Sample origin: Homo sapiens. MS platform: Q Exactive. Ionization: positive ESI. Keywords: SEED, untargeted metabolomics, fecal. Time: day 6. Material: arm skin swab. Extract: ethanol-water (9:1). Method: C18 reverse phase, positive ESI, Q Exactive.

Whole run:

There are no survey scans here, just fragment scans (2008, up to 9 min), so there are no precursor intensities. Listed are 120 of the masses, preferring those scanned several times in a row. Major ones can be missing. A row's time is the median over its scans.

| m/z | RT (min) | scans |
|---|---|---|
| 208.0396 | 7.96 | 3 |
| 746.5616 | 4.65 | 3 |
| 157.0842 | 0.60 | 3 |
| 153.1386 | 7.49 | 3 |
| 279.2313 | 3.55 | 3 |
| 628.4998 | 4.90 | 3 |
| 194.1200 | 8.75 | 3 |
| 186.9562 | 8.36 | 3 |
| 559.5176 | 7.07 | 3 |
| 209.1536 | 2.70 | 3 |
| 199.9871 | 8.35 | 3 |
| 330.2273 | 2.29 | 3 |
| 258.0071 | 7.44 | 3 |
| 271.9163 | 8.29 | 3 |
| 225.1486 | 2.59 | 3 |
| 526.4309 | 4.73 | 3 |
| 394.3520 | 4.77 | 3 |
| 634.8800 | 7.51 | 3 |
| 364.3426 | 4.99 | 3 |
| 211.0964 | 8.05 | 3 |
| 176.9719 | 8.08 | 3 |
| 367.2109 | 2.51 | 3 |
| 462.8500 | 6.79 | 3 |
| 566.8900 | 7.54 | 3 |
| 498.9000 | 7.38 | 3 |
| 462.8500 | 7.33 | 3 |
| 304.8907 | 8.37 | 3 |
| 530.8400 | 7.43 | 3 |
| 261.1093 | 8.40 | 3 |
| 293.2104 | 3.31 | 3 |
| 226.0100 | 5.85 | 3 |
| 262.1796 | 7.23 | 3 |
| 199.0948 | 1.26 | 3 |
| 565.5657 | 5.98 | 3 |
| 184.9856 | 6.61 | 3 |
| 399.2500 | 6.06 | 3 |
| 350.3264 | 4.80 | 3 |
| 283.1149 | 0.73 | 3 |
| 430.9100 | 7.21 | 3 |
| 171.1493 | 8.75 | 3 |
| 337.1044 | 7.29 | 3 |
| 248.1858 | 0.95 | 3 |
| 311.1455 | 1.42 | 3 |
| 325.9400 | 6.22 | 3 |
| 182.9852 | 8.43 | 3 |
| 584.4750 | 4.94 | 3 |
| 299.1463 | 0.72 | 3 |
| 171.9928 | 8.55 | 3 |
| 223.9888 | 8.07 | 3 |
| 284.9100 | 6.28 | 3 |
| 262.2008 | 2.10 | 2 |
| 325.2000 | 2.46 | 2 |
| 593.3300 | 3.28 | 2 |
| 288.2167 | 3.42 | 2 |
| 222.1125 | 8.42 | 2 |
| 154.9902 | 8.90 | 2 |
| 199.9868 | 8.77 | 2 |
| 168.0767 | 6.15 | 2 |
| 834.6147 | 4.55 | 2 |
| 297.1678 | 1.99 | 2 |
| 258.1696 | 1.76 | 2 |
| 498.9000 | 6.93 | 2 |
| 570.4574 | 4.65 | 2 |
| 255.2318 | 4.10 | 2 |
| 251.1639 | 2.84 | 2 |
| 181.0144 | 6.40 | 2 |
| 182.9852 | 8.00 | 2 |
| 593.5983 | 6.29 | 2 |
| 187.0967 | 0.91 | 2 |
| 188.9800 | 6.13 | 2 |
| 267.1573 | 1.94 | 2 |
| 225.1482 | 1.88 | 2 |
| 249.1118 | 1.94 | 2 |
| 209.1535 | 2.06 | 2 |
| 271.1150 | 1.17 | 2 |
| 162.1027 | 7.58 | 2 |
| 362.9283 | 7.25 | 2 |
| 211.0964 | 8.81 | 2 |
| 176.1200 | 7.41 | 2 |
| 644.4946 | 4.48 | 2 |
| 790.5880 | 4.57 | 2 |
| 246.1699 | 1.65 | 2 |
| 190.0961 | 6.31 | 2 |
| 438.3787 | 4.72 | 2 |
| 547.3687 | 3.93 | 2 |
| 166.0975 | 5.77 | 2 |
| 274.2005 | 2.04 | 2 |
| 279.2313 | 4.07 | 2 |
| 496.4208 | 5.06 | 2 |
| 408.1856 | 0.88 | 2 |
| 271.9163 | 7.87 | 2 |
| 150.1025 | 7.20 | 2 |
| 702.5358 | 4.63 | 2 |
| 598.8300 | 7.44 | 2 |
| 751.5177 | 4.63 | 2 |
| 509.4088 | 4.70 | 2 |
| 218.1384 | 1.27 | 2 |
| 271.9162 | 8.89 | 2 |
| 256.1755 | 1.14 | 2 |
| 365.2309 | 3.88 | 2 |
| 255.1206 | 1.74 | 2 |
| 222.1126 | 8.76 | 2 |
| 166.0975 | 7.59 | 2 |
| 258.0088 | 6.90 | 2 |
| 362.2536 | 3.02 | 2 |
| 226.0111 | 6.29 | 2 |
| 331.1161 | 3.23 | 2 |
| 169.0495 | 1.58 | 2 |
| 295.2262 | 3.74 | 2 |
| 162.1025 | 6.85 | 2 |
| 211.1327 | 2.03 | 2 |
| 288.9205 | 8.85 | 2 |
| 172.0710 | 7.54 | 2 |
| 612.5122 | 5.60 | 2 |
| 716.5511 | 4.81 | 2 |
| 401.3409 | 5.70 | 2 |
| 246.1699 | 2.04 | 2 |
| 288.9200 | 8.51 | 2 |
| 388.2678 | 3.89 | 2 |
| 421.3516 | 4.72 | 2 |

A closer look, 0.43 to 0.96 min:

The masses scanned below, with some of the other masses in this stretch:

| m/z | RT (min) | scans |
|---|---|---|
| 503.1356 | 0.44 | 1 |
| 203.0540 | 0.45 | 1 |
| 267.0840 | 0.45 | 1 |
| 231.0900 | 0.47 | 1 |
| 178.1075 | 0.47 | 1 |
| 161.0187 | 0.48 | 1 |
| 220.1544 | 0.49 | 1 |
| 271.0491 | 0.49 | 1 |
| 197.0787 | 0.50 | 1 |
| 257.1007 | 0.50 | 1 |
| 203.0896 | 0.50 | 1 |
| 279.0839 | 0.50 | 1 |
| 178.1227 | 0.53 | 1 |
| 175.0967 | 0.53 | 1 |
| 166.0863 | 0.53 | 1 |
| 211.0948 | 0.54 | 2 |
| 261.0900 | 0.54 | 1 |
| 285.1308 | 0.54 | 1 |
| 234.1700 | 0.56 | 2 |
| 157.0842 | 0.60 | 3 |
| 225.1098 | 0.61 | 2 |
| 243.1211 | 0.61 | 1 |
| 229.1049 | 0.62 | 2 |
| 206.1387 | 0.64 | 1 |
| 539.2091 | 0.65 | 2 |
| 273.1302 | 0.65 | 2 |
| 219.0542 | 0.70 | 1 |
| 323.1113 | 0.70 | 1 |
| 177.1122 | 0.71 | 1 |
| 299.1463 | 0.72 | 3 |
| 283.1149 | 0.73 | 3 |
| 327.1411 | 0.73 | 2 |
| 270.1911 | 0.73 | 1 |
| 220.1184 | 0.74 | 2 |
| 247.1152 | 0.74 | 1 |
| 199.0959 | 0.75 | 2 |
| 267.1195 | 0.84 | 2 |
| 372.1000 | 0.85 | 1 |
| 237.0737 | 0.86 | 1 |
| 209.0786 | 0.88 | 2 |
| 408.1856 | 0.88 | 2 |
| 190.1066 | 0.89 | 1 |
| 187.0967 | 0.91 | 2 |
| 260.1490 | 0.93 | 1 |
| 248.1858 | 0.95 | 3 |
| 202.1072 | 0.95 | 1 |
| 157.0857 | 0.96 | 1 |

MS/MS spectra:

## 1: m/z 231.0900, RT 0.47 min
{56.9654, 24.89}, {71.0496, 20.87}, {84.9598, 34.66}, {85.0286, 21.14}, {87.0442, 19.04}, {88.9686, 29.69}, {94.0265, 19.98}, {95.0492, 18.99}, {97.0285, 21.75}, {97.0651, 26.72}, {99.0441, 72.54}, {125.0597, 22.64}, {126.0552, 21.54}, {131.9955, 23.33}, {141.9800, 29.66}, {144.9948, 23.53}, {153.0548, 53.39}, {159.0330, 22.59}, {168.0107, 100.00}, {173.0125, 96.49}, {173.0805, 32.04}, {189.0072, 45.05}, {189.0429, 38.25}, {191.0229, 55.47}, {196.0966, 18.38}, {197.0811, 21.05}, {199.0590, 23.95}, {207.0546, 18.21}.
Neutral losses: C3H6 to 189.0429. Fragments with one fitting formula: 87.0442 C4H7O2+, 85.0286 C4H5O2+. No formula scored well. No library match.

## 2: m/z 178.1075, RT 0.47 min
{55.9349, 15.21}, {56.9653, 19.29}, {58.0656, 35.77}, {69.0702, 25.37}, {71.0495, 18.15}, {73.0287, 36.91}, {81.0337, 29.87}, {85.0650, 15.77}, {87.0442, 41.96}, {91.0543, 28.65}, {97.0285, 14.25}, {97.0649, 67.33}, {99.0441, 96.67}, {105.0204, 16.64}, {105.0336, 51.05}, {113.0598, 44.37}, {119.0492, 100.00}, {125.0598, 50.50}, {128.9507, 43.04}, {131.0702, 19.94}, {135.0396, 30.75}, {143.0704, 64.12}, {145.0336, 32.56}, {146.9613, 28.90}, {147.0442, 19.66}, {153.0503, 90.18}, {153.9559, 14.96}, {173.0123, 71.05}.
Composition C7H16NO4+; not identified further.

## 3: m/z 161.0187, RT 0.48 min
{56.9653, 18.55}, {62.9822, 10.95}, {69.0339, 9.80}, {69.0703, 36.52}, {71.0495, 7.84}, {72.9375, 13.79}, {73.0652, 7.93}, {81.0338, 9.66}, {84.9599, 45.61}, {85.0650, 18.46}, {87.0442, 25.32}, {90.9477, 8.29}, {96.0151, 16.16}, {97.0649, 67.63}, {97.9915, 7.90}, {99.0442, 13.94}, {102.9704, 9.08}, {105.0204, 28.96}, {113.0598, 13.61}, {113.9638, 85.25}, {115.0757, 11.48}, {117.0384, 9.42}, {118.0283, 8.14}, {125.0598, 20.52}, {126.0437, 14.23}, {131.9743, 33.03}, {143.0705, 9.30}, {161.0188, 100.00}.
No formula scored well. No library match.

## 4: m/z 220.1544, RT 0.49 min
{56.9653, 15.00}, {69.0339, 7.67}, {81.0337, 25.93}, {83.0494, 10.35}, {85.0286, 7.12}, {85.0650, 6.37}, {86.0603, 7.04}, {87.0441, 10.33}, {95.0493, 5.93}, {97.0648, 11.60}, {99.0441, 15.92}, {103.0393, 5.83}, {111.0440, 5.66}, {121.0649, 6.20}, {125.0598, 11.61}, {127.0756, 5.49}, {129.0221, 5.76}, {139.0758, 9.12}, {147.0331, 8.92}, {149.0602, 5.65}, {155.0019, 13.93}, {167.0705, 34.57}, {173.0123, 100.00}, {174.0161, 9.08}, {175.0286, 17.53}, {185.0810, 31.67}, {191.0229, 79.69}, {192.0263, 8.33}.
Composition C10H22NO4+; not identified further. A better scan would help confirm this. Much of the strong signal is not assigned to this ion.

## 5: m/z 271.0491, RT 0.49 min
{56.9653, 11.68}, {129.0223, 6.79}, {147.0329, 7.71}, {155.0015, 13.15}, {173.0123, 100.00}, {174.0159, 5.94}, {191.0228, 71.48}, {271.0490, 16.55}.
Likely metal adduct ion. Confidence 0.67.

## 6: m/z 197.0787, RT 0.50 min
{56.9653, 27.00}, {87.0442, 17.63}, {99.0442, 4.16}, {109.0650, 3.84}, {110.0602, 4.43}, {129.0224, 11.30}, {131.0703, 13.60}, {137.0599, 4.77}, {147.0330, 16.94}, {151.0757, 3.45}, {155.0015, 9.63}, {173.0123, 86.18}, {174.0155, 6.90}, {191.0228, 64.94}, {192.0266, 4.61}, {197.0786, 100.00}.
Ion formula probably C8H14NaO4+. A better scan would help confirm this. Much of the strong signal is not assigned to this ion.

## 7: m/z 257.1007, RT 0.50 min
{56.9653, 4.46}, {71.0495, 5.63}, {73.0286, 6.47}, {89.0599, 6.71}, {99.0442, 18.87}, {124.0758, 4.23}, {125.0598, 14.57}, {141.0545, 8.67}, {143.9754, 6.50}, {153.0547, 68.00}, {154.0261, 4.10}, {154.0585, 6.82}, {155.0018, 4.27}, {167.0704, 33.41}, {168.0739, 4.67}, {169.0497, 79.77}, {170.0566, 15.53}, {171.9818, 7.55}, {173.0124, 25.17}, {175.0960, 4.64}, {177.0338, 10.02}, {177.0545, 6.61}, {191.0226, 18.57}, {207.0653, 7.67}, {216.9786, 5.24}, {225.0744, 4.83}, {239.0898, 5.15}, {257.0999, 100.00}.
Ion formula probably C12H17O6+. Confidence 0.56.
Peak formulas, by exact mass: m/z 257.0999 precursor; m/z 239.0898 C12H15O5+; m/z 225.0744 C11H13O5+; m/z 207.0653 C11H11O4+; m/z 177.0545 C10H9O3+; m/z 175.0960 C8H15O4+; m/z 170.0566 C8H10O4+•; m/z 169.0497 C8H9O4+; m/z 167.0704 C9H11O3+; m/z 153.0547 C8H9O3+; m/z 141.0545 C7H9O3+; m/z 125.0598 C7H9O2+; m/z 99.0442 C5H7O2+; m/z 89.0599 C4H9O2+; m/z 73.0286 C3H5O2+; m/z 71.0495 C4H7O+

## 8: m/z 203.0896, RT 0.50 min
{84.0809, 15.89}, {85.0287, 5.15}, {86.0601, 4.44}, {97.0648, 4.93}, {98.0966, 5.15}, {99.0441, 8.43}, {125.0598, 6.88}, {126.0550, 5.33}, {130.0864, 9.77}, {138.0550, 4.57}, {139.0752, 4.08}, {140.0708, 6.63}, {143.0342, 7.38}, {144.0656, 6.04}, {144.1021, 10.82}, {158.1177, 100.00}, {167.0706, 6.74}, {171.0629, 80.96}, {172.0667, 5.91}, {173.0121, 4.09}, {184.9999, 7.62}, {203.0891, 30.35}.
Neutral losses: CH4O to 171.0629. Fragments with one fitting formula: 144.0656 C6H10NO3+, 98.0966 C6H12N+, 84.0809 C5H10N+. No formula scored well. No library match.

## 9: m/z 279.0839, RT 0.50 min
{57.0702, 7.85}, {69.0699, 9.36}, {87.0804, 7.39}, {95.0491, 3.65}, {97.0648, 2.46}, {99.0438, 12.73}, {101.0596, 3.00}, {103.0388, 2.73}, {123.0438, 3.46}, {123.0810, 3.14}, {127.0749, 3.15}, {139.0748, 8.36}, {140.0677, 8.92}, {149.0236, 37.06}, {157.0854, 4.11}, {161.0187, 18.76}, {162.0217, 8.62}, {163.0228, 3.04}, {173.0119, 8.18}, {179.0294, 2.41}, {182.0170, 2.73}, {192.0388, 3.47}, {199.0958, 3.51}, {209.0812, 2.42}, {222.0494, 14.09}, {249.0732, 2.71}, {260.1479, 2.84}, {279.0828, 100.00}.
Ion formula probably C12H16NaO6+. A better scan would help confirm this. Confidence 0.80.
Peak formulas, by exact mass: m/z 279.0828 precursor; m/z 249.0732 C11H14NaO5+; m/z 222.0494 C9H11NaO5+•; m/z 209.0812 C11H13O4+; m/z 199.0958 C10H15O4+; m/z 157.0854 C8H13O3+; m/z 149.0236 C8H5O3+; m/z 139.0748 C8H11O2+; m/z 127.0749 C7H11O2+; m/z 123.0810 C8H11O+; m/z 123.0438 C7H7O2+; m/z 103.0388 C4H7O3+; m/z 101.0596 C5H9O2+; m/z 99.0438 C5H7O2+; m/z 97.0648 C6H9O+; m/z 95.0491 C6H7O+; m/z 87.0804 C5H11O+; m/z 69.0699 C5H9+; m/z 57.0702 C4H9+

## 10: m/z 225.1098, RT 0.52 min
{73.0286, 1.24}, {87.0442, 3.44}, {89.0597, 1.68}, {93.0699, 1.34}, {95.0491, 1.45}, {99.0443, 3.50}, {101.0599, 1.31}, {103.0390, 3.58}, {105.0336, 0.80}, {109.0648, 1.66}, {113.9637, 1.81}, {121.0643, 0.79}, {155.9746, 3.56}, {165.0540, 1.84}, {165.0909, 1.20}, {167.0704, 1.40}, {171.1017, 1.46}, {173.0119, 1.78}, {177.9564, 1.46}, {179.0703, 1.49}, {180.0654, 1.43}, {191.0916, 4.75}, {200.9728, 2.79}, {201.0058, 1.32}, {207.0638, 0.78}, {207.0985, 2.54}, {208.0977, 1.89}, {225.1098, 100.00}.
C10H18NaO4+; most likely C10H18O4 as [M+Na]+. No structure assigned.

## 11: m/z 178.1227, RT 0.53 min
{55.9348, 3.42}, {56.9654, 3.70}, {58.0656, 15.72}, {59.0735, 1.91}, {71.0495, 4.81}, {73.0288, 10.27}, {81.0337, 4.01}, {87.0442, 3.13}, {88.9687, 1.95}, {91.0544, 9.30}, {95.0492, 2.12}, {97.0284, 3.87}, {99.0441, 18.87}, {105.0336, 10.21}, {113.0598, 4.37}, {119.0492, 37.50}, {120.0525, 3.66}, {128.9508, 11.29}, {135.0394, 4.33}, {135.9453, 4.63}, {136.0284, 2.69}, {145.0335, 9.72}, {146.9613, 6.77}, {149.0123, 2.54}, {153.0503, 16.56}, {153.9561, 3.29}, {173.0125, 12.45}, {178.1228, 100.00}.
Likely trimethyl(phenacyl)azanium, C[N+](C)(C)CC(=O)c1ccccc1 (C11H16NO, [M]+).

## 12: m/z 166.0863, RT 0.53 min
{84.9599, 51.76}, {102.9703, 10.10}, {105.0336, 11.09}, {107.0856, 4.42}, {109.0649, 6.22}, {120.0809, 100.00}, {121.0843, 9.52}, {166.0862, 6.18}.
Likely Phenylalanine, NC(Cc1ccccc1)C(=O)O (C9H11NO2, [M+H]+). Confidence 0.82.
Peak formulas, by exact mass: m/z 166.0862 precursor; m/z 120.0809 C8H10N+ phenylalanine immonium; m/z 109.0649 C7H9O+; m/z 107.0856 C8H11+; m/z 105.0336 C7H5O+
Candidates for C9H11NO2 [M+H]+, with the chance of each: Phenylalanine, NC(Cc1ccccc1)C(=O)O (82%); not listed (18%)

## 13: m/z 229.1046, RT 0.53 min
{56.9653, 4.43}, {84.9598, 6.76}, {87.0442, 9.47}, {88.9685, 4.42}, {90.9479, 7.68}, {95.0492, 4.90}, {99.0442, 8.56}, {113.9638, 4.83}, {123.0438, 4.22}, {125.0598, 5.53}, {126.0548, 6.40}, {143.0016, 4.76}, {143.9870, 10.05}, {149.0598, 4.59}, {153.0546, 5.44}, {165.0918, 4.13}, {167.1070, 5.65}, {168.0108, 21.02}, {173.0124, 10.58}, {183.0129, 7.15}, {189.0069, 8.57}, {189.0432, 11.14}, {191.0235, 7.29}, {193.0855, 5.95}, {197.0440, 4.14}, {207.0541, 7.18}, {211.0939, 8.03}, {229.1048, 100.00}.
Neutral losses: H2O to 211.0939. Fragments with one fitting formula: 87.0442 C4H7O2+. No formula scored well. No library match.

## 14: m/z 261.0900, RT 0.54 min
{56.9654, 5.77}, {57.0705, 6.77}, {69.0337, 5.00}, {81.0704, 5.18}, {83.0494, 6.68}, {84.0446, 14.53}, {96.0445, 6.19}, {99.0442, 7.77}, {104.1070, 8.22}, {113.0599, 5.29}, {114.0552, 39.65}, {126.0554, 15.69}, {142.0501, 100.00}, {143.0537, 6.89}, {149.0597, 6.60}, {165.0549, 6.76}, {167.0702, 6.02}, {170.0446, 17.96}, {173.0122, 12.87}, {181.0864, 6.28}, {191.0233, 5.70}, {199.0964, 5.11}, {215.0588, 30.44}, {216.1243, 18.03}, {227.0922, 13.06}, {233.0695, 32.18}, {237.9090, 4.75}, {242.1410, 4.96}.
Fragments with one fitting formula: 142.0501 C6H8NO3+, 114.0552 C5H8NO2+, 104.1070 C5H14NO+, 84.0446 C4H6NO+, 81.0704 C6H9+, 57.0705 C4H9+. No formula scored well. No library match.

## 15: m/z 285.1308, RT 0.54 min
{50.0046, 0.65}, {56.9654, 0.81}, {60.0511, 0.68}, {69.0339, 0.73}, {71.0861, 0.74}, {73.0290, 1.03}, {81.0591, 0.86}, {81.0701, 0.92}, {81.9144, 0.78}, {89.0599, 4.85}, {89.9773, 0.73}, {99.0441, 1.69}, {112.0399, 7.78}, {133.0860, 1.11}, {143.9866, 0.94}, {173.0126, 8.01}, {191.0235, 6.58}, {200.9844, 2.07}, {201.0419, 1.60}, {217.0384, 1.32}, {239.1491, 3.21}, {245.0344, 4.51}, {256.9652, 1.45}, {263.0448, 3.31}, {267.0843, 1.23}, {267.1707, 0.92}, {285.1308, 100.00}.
Fragments with one fitting formula: 112.0399 C5H6NO2+, 89.0599 C4H9O2+, 81.0701 C6H9+, 73.0290 C3H5O2+, 71.0861 C5H11+. No formula scored well. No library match.

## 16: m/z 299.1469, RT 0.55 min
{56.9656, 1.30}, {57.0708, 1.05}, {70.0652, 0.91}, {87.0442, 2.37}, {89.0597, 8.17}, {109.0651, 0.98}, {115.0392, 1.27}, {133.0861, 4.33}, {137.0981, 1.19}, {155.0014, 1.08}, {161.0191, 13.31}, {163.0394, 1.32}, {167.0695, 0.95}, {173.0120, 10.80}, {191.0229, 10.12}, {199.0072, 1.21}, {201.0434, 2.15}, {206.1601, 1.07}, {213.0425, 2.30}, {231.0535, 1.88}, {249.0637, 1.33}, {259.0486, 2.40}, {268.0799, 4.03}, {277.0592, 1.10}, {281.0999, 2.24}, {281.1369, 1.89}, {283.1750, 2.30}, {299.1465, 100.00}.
Ion formula probably C13H24NaO6+. A better scan would help confirm this.

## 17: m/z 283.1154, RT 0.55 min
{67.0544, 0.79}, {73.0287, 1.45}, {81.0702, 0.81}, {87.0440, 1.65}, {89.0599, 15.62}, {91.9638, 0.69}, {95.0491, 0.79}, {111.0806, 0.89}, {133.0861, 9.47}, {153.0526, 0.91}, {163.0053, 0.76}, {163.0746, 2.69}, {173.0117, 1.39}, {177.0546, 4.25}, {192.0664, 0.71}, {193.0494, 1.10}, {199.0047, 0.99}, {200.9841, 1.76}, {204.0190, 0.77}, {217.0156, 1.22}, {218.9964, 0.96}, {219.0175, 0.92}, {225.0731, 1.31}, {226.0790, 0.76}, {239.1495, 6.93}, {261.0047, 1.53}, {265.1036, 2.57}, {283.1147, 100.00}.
Ion formula probably C12H20NaO6+. Confidence 0.52.
Peak formulas, by exact mass: m/z 283.1147 precursor; m/z 265.1036 C12H18NaO5+; m/z 225.0731 C9H14NaO5+; m/z 177.0546 C10H9O3+; m/z 163.0746 C10H11O2+; m/z 153.0526 C6H10NaO3+; m/z 133.0861 C6H13O3+; m/z 111.0806 C7H11O+; m/z 95.0491 C6H7O+; m/z 89.0599 C4H9O2+; m/z 87.0440 C4H7O2+; m/z 81.0702 C6H9+; m/z 73.0287 C3H5O2+; m/z 67.0544 C5H7+

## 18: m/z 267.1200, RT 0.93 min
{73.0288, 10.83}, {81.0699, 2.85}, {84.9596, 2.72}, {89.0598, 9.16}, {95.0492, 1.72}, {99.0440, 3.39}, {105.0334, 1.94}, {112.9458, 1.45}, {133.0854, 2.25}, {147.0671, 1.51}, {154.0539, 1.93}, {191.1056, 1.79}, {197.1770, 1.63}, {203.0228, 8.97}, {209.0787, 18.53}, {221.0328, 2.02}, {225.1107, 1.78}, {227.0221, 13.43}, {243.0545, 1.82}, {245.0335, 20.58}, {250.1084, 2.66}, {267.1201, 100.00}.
C12H20NaO5+; most likely C12H20O5 as [M+Na]+. No structure assigned.

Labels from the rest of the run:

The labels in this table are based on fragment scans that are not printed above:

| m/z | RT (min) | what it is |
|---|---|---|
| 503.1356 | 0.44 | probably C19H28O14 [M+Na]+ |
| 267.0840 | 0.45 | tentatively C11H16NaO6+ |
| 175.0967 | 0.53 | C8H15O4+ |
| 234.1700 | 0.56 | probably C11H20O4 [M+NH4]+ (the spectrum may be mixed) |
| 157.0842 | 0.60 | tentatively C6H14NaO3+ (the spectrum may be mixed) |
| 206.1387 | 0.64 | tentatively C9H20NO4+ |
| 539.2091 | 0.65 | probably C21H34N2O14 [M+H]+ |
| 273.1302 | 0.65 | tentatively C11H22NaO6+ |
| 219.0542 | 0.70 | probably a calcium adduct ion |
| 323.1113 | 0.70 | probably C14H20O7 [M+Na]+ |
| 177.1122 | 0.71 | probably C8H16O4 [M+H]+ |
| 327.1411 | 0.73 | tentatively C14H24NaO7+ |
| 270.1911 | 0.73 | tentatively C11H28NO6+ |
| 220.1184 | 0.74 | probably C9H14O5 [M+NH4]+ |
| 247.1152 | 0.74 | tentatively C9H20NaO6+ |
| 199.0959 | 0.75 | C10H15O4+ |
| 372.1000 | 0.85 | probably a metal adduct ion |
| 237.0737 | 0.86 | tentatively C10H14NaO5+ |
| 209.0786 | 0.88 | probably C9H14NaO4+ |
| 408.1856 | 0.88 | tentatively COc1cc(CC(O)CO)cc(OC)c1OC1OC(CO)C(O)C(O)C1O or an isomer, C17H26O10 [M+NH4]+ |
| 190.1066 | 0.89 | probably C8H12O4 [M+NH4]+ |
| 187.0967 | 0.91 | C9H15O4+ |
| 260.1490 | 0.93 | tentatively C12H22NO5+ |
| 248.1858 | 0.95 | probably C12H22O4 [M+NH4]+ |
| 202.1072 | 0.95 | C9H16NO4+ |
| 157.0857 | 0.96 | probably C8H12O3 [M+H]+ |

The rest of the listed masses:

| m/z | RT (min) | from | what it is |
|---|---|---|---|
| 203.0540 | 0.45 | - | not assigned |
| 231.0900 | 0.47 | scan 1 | not assigned |
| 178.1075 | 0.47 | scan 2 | probably C7H16NO4+ |
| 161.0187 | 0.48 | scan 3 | not assigned |
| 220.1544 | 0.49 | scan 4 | probably C10H22NO4+ (the spectrum may be mixed) |
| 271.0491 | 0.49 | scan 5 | probably a metal adduct ion |
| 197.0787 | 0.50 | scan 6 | tentatively C8H14NaO4+ (the spectrum may be mixed) |
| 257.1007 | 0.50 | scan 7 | tentatively C12H17O6+ |
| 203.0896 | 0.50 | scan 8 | not assigned |
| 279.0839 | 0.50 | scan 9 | tentatively C12H16NaO6+ |
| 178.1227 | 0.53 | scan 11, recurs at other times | likely trimethyl(phenacyl)azanium, C11H16NO [M]+ (perhaps background, or a peak's tail) |
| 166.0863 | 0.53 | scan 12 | likely Phenylalanine, C9H11NO2 [M+H]+ |
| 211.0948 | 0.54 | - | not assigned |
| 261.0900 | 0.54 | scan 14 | not assigned |
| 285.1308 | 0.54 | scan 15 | not assigned |
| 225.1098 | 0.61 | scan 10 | probably C10H18O4 [M+Na]+ |
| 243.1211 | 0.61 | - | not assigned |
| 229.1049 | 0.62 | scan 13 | not assigned |
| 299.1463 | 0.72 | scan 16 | tentatively C13H24NaO6+ |
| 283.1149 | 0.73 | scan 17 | tentatively C12H20NaO6+ |
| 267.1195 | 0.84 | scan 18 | probably C12H20O5 [M+Na]+ |